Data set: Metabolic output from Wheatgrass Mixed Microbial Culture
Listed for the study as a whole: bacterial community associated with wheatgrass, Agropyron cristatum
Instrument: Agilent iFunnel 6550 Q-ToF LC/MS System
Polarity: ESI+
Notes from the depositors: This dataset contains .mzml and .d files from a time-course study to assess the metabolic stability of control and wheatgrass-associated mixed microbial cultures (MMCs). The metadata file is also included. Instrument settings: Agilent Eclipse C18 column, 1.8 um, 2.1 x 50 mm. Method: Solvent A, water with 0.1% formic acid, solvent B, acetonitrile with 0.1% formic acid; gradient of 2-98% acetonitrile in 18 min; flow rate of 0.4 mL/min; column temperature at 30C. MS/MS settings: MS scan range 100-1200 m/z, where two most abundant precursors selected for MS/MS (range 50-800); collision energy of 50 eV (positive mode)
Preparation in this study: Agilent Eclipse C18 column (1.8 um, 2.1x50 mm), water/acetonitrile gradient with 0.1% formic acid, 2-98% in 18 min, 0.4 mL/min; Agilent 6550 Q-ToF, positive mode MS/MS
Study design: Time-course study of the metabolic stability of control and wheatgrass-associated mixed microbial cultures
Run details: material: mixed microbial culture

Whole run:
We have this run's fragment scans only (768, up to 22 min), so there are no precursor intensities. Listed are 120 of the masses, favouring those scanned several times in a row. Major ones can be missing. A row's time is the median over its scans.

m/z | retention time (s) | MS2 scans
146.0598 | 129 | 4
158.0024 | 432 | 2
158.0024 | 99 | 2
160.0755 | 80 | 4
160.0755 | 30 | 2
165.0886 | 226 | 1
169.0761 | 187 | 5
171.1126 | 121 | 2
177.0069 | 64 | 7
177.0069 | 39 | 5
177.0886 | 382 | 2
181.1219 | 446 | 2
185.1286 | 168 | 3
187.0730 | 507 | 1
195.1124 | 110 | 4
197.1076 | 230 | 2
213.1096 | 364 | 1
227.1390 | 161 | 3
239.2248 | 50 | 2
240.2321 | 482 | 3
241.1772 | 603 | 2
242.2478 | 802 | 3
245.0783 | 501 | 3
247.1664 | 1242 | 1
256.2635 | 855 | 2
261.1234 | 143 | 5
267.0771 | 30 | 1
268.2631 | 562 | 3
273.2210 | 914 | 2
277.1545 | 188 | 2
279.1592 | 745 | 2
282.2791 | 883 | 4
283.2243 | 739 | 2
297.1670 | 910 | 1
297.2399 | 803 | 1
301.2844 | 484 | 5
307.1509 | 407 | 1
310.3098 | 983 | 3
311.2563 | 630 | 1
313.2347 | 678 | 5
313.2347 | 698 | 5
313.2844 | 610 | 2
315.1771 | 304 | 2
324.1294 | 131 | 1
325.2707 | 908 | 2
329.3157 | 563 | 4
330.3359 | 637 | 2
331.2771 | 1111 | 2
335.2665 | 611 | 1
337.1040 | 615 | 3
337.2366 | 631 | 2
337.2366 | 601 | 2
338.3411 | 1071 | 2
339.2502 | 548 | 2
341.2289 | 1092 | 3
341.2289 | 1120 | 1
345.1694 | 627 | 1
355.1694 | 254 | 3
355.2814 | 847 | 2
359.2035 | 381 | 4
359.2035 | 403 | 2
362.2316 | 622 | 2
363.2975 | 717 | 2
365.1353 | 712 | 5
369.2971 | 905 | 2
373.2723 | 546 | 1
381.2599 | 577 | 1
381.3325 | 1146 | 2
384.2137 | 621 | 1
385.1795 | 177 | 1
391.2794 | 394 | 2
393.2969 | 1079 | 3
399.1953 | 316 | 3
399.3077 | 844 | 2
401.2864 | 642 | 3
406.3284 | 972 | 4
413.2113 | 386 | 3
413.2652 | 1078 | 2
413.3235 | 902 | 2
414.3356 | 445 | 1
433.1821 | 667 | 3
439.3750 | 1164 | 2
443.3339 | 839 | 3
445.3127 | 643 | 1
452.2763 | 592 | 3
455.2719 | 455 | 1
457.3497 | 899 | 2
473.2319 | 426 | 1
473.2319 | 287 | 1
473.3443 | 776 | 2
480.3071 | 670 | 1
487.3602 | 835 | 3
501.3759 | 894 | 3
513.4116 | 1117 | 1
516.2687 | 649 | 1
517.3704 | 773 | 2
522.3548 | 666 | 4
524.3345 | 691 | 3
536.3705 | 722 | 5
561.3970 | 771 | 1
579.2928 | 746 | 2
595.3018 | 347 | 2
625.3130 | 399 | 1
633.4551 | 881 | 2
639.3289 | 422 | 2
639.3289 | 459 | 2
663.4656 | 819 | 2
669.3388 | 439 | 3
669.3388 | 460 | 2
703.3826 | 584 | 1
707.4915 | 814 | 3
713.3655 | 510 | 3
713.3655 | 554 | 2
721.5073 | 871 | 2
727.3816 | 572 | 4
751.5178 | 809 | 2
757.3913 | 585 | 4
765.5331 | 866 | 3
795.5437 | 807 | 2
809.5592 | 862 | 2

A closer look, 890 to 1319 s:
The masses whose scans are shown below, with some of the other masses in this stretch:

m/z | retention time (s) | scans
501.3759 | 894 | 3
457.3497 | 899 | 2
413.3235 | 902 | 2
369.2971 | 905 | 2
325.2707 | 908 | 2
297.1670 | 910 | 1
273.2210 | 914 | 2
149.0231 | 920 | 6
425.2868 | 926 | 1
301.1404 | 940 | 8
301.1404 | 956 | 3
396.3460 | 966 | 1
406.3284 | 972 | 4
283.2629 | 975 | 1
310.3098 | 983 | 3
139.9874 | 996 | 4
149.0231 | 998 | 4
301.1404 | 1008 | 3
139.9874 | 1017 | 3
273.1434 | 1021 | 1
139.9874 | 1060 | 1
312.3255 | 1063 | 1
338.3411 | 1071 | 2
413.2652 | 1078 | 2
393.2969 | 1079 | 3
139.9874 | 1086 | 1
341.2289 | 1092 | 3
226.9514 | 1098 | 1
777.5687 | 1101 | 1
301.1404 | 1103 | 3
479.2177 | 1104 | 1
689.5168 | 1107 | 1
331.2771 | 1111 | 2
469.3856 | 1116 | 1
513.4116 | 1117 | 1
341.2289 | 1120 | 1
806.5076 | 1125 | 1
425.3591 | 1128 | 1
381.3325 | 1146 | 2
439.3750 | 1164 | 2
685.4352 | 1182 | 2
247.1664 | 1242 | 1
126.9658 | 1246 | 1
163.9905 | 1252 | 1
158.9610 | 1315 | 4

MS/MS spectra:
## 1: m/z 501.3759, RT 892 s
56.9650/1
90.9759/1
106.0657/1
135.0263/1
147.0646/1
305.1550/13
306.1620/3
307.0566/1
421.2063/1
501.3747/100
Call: Ion formula probably C26H54NaO7+.
Ranked candidates for C26H54O7 [M+Na]+: 3,6,9,12,15,18-Hexaoxadotriacontan-1-ol, CCCCCCCCCCCCCCOCCOCCOCCOCCOCCOCCO, p=30%; other, p=70%
Peak formulas, by exact mass: 501.3747: C26H54NaO7+ (precursor); 305.1550: C12H26NaO7+ loss of C14H28; 147.0646: C6H11O4+

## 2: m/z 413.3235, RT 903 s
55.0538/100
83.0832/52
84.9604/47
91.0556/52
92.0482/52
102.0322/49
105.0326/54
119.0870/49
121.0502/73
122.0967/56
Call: Fragments with one fitting formula: 122.0967 C8H12N+, 55.0538 C4H7+.

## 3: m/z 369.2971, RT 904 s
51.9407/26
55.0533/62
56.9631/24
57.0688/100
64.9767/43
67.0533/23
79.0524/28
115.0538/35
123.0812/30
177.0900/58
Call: Fragments with one fitting formula: 115.0538 C9H7+, 55.0533 C4H7+.

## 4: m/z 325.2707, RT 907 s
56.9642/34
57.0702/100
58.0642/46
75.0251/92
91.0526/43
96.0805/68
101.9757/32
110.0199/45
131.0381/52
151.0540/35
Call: Fragments with one fitting formula: 96.0805 C6H10N+, 57.0702 C4H9+.

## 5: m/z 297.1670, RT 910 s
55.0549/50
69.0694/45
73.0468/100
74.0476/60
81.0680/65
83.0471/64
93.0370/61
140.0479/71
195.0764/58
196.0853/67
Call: Fragments with one fitting formula: 69.0694 C5H9+.

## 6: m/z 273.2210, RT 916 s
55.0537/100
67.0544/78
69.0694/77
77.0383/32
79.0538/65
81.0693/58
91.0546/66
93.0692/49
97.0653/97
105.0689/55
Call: C19H29O+; most likely C19H28O as [M+H]+. No structure assigned.
Peak formulas, by exact mass: 105.0689: C8H9+ loss of C11H20O; 97.0653: C6H9O+ loss of C13H20; 93.0692: C7H9+ loss of C12H20O; 91.0546: C7H7+ loss of C12H22O; 81.0693: C6H9+ loss of C13H20O; 79.0538: C6H7+ loss of C13H22O; 77.0383: C6H5+ loss of C13H24O; 69.0694: C5H9+; 67.0544: C5H7+; 55.0537: C4H7+

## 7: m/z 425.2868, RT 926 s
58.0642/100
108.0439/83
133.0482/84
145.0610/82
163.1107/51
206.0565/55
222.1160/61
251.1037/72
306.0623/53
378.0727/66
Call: No confident match or formula.

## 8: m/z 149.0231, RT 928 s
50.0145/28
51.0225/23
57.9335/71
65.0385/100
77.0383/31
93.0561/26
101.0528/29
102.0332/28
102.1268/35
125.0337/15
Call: Ion formula probably C8H5O3+. Some main peaks are unassigned, so the spectrum may be mixed.

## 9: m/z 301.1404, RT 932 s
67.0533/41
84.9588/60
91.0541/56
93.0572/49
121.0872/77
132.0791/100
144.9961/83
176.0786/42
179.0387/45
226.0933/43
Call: Fragments with one fitting formula: 91.0541 C7H7+. Often a marker: 91.0541 (benzyl or tropylium); isomers are possible.

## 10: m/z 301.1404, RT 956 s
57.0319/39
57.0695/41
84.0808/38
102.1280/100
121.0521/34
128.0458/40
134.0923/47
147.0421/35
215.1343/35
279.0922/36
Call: Fragments with one fitting formula: 102.1280 C6H16N+, 84.0808 C5H10N+, 57.0695 C4H9+. Often a marker: 84.0808 (lysine or pipecolate immonium); isomers are possible.

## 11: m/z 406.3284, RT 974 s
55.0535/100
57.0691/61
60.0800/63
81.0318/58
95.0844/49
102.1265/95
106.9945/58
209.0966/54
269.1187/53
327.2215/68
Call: Fragments with one fitting formula: 60.0800 C3H10N+, 57.0691 C4H9+, 55.0535 C4H7+.

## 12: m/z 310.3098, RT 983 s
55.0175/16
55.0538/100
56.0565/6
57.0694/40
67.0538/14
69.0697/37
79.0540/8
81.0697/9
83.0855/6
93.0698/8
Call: The ion is C20H40NO+.
Peak formulas, by exact mass: 93.0698: C7H9+; 83.0855: C6H11+; 81.0697: C6H9+; 79.0540: C6H7+; 69.0697: C5H9+; 67.0538: C5H7+; 57.0694: C4H9+; 55.0538: C4H7+; 55.0175: C3H3O+

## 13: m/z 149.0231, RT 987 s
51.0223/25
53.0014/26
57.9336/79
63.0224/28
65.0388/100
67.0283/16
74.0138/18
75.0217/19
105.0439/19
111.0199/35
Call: Ion formula probably C8H5O3+.

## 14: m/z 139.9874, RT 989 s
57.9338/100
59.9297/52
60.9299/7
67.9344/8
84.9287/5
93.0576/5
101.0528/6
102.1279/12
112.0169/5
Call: Reads as inorganic or metal-containing ion.

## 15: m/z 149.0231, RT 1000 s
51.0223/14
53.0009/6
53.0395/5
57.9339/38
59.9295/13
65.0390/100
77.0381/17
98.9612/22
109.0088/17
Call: The ion is C8H5O3+.
Peak formulas, by exact mass: 77.0381: C6H5+ loss of C2O3; 65.0390: C5H5+ loss of C3O3; 51.0223: C4H3+ loss of C4H2O3

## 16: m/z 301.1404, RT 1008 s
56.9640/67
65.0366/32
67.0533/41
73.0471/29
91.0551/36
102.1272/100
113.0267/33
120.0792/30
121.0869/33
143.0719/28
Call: Fragments with one fitting formula: 102.1272 C6H16N+, 67.0533 C5H7+.

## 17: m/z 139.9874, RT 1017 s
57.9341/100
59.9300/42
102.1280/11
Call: Reads as inorganic or metal-containing ion.

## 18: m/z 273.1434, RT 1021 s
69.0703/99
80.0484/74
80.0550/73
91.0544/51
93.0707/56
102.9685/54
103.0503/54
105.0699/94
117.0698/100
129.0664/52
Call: Fragments with one fitting formula: 117.0698 C9H9+, 105.0699 C8H9+, 103.0503 C3H7N2O2+, 91.0544 C7H7+, 69.0703 C5H9+. Often a marker: 91.0544 (benzyl or tropylium); isomers are possible.

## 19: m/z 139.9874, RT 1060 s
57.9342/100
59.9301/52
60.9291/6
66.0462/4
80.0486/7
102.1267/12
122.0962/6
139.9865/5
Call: Reads as inorganic or metal-containing ion.

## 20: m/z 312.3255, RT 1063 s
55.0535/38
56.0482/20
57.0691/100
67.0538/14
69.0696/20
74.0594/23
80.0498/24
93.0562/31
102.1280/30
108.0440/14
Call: Ion formula probably C20H42NO+.
Ranked candidates for C20H41NO [M+H]+: Icosanamide, CCCCCCCCCCCCCCCCCCCC(N)=O, p=18%; other, p=82%
Peak formulas, by exact mass: 102.1280: C6H16N+; 74.0594: C3H8NO+; 69.0696: C5H9+; 67.0538: C5H7+; 57.0691: C4H9+; 55.0535: C4H7+

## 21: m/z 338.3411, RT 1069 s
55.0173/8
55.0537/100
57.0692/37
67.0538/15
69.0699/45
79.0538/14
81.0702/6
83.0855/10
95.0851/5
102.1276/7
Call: The ion is C22H44NO+.
Peak formulas, by exact mass: 102.1276: C6H16N+; 95.0851: C7H11+; 83.0855: C6H11+; 81.0702: C6H9+; 79.0538: C6H7+; 69.0699: C5H9+; 67.0538: C5H7+; 57.0692: C4H9+; 55.0537: C4H7+; 55.0173: C3H3O+

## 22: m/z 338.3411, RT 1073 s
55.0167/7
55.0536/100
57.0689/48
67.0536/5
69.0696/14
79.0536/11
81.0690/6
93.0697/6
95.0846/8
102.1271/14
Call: C22H44NO+; most likely C22H43NO as [M+H]+. No structure assigned.
Peak formulas, by exact mass: 102.1271: C6H16N+; 95.0846: C7H11+; 93.0697: C7H9+; 81.0690: C6H9+; 79.0536: C6H7+; 69.0696: C5H9+; 67.0536: C5H7+; 57.0689: C4H9+; 55.0536: C4H7+

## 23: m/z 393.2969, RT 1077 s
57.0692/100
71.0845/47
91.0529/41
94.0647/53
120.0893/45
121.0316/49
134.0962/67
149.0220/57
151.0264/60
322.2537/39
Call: Ion formula probably C22H42NaO4+. The call may need more than this one scan. Some main peaks are unassigned, so the spectrum may be mixed.

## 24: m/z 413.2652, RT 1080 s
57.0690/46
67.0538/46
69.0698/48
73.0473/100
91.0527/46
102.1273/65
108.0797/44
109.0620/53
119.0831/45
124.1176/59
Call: Ion formula probably C24H38NaO4+. A better scan would help confirm this. Some main peaks are unassigned, so the spectrum may be mixed.

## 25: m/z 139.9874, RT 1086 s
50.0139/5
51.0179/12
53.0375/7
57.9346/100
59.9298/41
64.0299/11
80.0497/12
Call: Reads as inorganic or metal-containing ion.

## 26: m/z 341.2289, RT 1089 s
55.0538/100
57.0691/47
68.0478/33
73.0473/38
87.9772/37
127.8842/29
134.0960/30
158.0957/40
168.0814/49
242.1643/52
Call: Fragments with one fitting formula: 158.0957 C11H12N+, 134.0960 C9H12N+, 57.0691 C4H9+, 55.0538 C4H7+.

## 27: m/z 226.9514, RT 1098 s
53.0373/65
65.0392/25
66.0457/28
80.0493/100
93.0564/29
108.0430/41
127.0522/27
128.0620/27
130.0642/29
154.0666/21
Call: Not annotated.

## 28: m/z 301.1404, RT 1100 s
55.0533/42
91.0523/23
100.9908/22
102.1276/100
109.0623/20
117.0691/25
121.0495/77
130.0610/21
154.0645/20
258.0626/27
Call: Ion formula probably C14H17N6O2+. A better scan would help confirm this.

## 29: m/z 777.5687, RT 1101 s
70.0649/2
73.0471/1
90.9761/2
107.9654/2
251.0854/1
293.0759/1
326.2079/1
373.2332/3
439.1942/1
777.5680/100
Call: Fragments with one fitting formula: 70.0649 C4H8N+. Often a marker: 70.0649 (proline immonium); isomers are possible.

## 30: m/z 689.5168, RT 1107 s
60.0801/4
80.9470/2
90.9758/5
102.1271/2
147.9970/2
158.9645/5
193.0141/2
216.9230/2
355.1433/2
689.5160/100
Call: Fragments with one fitting formula: 102.1271 C6H16N+, 60.0801 C3H10N+.

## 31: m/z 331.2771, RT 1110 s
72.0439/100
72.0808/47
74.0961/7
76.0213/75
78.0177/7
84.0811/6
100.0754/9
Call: Fragments with one fitting formula: 100.0754 C5H10NO+, 84.0811 C5H10N+, 74.0961 C4H12N+, 72.0808 C4H10N+, 72.0439 C3H6NO+.

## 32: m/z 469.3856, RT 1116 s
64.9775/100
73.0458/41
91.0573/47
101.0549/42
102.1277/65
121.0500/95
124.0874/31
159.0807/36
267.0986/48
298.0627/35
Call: Fragments with one fitting formula: 102.1277 C6H16N+.

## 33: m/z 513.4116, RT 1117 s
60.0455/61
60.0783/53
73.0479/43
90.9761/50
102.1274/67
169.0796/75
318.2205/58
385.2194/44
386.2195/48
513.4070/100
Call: Fragments with one fitting formula: 102.1274 C6H16N+.

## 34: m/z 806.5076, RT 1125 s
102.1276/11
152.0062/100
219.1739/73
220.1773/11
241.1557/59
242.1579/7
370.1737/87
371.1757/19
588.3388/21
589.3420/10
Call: Tentatively Irganox 3114, CC(C)(C)c1cc(Cn2c(=O)n(Cc3cc(C(C)(C)C)c(O)c(C(C)(C)C)c3)c(=O)n(Cc3cc(C(C)(C)C)c(O)c(C(C)(C)C)c3)c2=O)cc(C(C)(C)C)c1O (C48H69N3O6, [M+Na]+).
Ranked candidates for C48H69N3O6 [M+Na]+: Irganox 3114, CC(C)(C)c1cc(Cn2c(=O)n(Cc3cc(C(C)(C)C)c(O)c(C(C)(C)C)c3)c(=O)n(Cc3cc(C(C)(C)C)c(O)c(C(C)(C)C)c3)c2=O)cc(C(C)(C)C)c1O, p=67%; other, p=33%
Peak formulas, by exact mass: 588.3388: C33H47N3NaO5+; 241.1557: C15H22NaO+; 219.1739: C15H23O+; 152.0062: C3H3N3NaO3+; 102.1276: C6H16N+

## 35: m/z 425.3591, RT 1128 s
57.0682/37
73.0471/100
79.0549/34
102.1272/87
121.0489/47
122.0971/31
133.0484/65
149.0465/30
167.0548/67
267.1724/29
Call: Fragments with one fitting formula: 102.1272 C6H16N+.

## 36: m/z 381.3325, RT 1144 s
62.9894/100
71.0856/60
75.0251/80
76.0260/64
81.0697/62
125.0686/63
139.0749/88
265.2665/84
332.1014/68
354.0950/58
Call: Fragments with one fitting formula: 81.0697 C6H9+, 71.0856 C5H11+.

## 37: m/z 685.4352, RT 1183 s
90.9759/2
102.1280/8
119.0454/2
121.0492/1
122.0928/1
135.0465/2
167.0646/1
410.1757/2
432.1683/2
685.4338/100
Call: Fragments with one fitting formula: 102.1280 C6H16N+.

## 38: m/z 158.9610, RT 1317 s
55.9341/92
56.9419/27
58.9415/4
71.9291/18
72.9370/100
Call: Reads as inorganic or metal-containing ion.

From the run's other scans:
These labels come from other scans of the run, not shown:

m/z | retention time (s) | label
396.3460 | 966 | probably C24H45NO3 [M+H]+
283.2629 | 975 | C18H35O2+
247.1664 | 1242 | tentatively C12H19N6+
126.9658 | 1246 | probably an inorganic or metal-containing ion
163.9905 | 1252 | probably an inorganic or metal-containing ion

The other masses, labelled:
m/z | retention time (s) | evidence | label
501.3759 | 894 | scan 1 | tentatively C26H54NaO7+, in a PEG-type series, so probably a contaminant
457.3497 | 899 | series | likely an ethoxylated polymer, in a series with steps of C2H4O
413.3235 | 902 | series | likely an ethoxylated polymer, in a series with steps of C2H4O
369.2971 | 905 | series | likely an ethoxylated polymer, in a series with steps of C2H4O
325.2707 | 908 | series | likely an ethoxylated polymer, in a series with steps of C2H4O
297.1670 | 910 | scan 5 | unknown
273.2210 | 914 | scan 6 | probably C19H28O [M+H]+
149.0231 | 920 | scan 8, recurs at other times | tentatively C8H5O3+ (the spectrum may be mixed) (perhaps background, or a peak's tail)
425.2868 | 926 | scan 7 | unknown
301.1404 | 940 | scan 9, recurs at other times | unknown (perhaps background, or a peak's tail)
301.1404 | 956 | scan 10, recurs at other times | unknown (perhaps background, or a peak's tail)
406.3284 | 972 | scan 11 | unknown
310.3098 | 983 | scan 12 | C20H40NO+
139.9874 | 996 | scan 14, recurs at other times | probably an inorganic or metal-containing ion (perhaps background, or a peak's tail)
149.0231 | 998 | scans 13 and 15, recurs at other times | tentatively C8H5O3+ (perhaps background, or a peak's tail)
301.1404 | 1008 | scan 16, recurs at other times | unknown (perhaps background, or a peak's tail)
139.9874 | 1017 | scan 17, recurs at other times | probably an inorganic or metal-containing ion (perhaps background, or a peak's tail)
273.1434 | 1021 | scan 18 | unknown
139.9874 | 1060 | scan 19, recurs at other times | probably an inorganic or metal-containing ion (perhaps background, or a peak's tail)
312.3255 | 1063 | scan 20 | tentatively C20H42NO+
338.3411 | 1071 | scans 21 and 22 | probably C22H43NO [M+H]+
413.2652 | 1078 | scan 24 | tentatively C24H38NaO4+ (the spectrum may be mixed)
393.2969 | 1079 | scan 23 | tentatively C22H42NaO4+ (the spectrum may be mixed)
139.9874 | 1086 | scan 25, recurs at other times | probably an inorganic or metal-containing ion (perhaps background, or a peak's tail)
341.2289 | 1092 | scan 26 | unknown
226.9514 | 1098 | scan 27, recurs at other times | unknown (perhaps background, or a peak's tail)
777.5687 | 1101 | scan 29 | unknown
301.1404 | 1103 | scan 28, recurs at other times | tentatively C14H17N6O2+ (perhaps background, or a peak's tail)
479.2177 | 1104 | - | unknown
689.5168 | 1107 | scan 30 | unknown
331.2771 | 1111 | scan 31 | unknown
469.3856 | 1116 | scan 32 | unknown
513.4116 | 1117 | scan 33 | unknown
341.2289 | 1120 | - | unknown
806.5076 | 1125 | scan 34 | tentatively Irganox 3114, C48H69N3O6 [M+Na]+, usually a lab contaminant
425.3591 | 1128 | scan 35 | unknown
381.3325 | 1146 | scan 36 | unknown
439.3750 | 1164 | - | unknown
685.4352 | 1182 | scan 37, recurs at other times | unknown (perhaps background, or a peak's tail)
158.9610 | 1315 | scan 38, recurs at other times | probably an inorganic or metal-containing ion (perhaps background, or a peak's tail)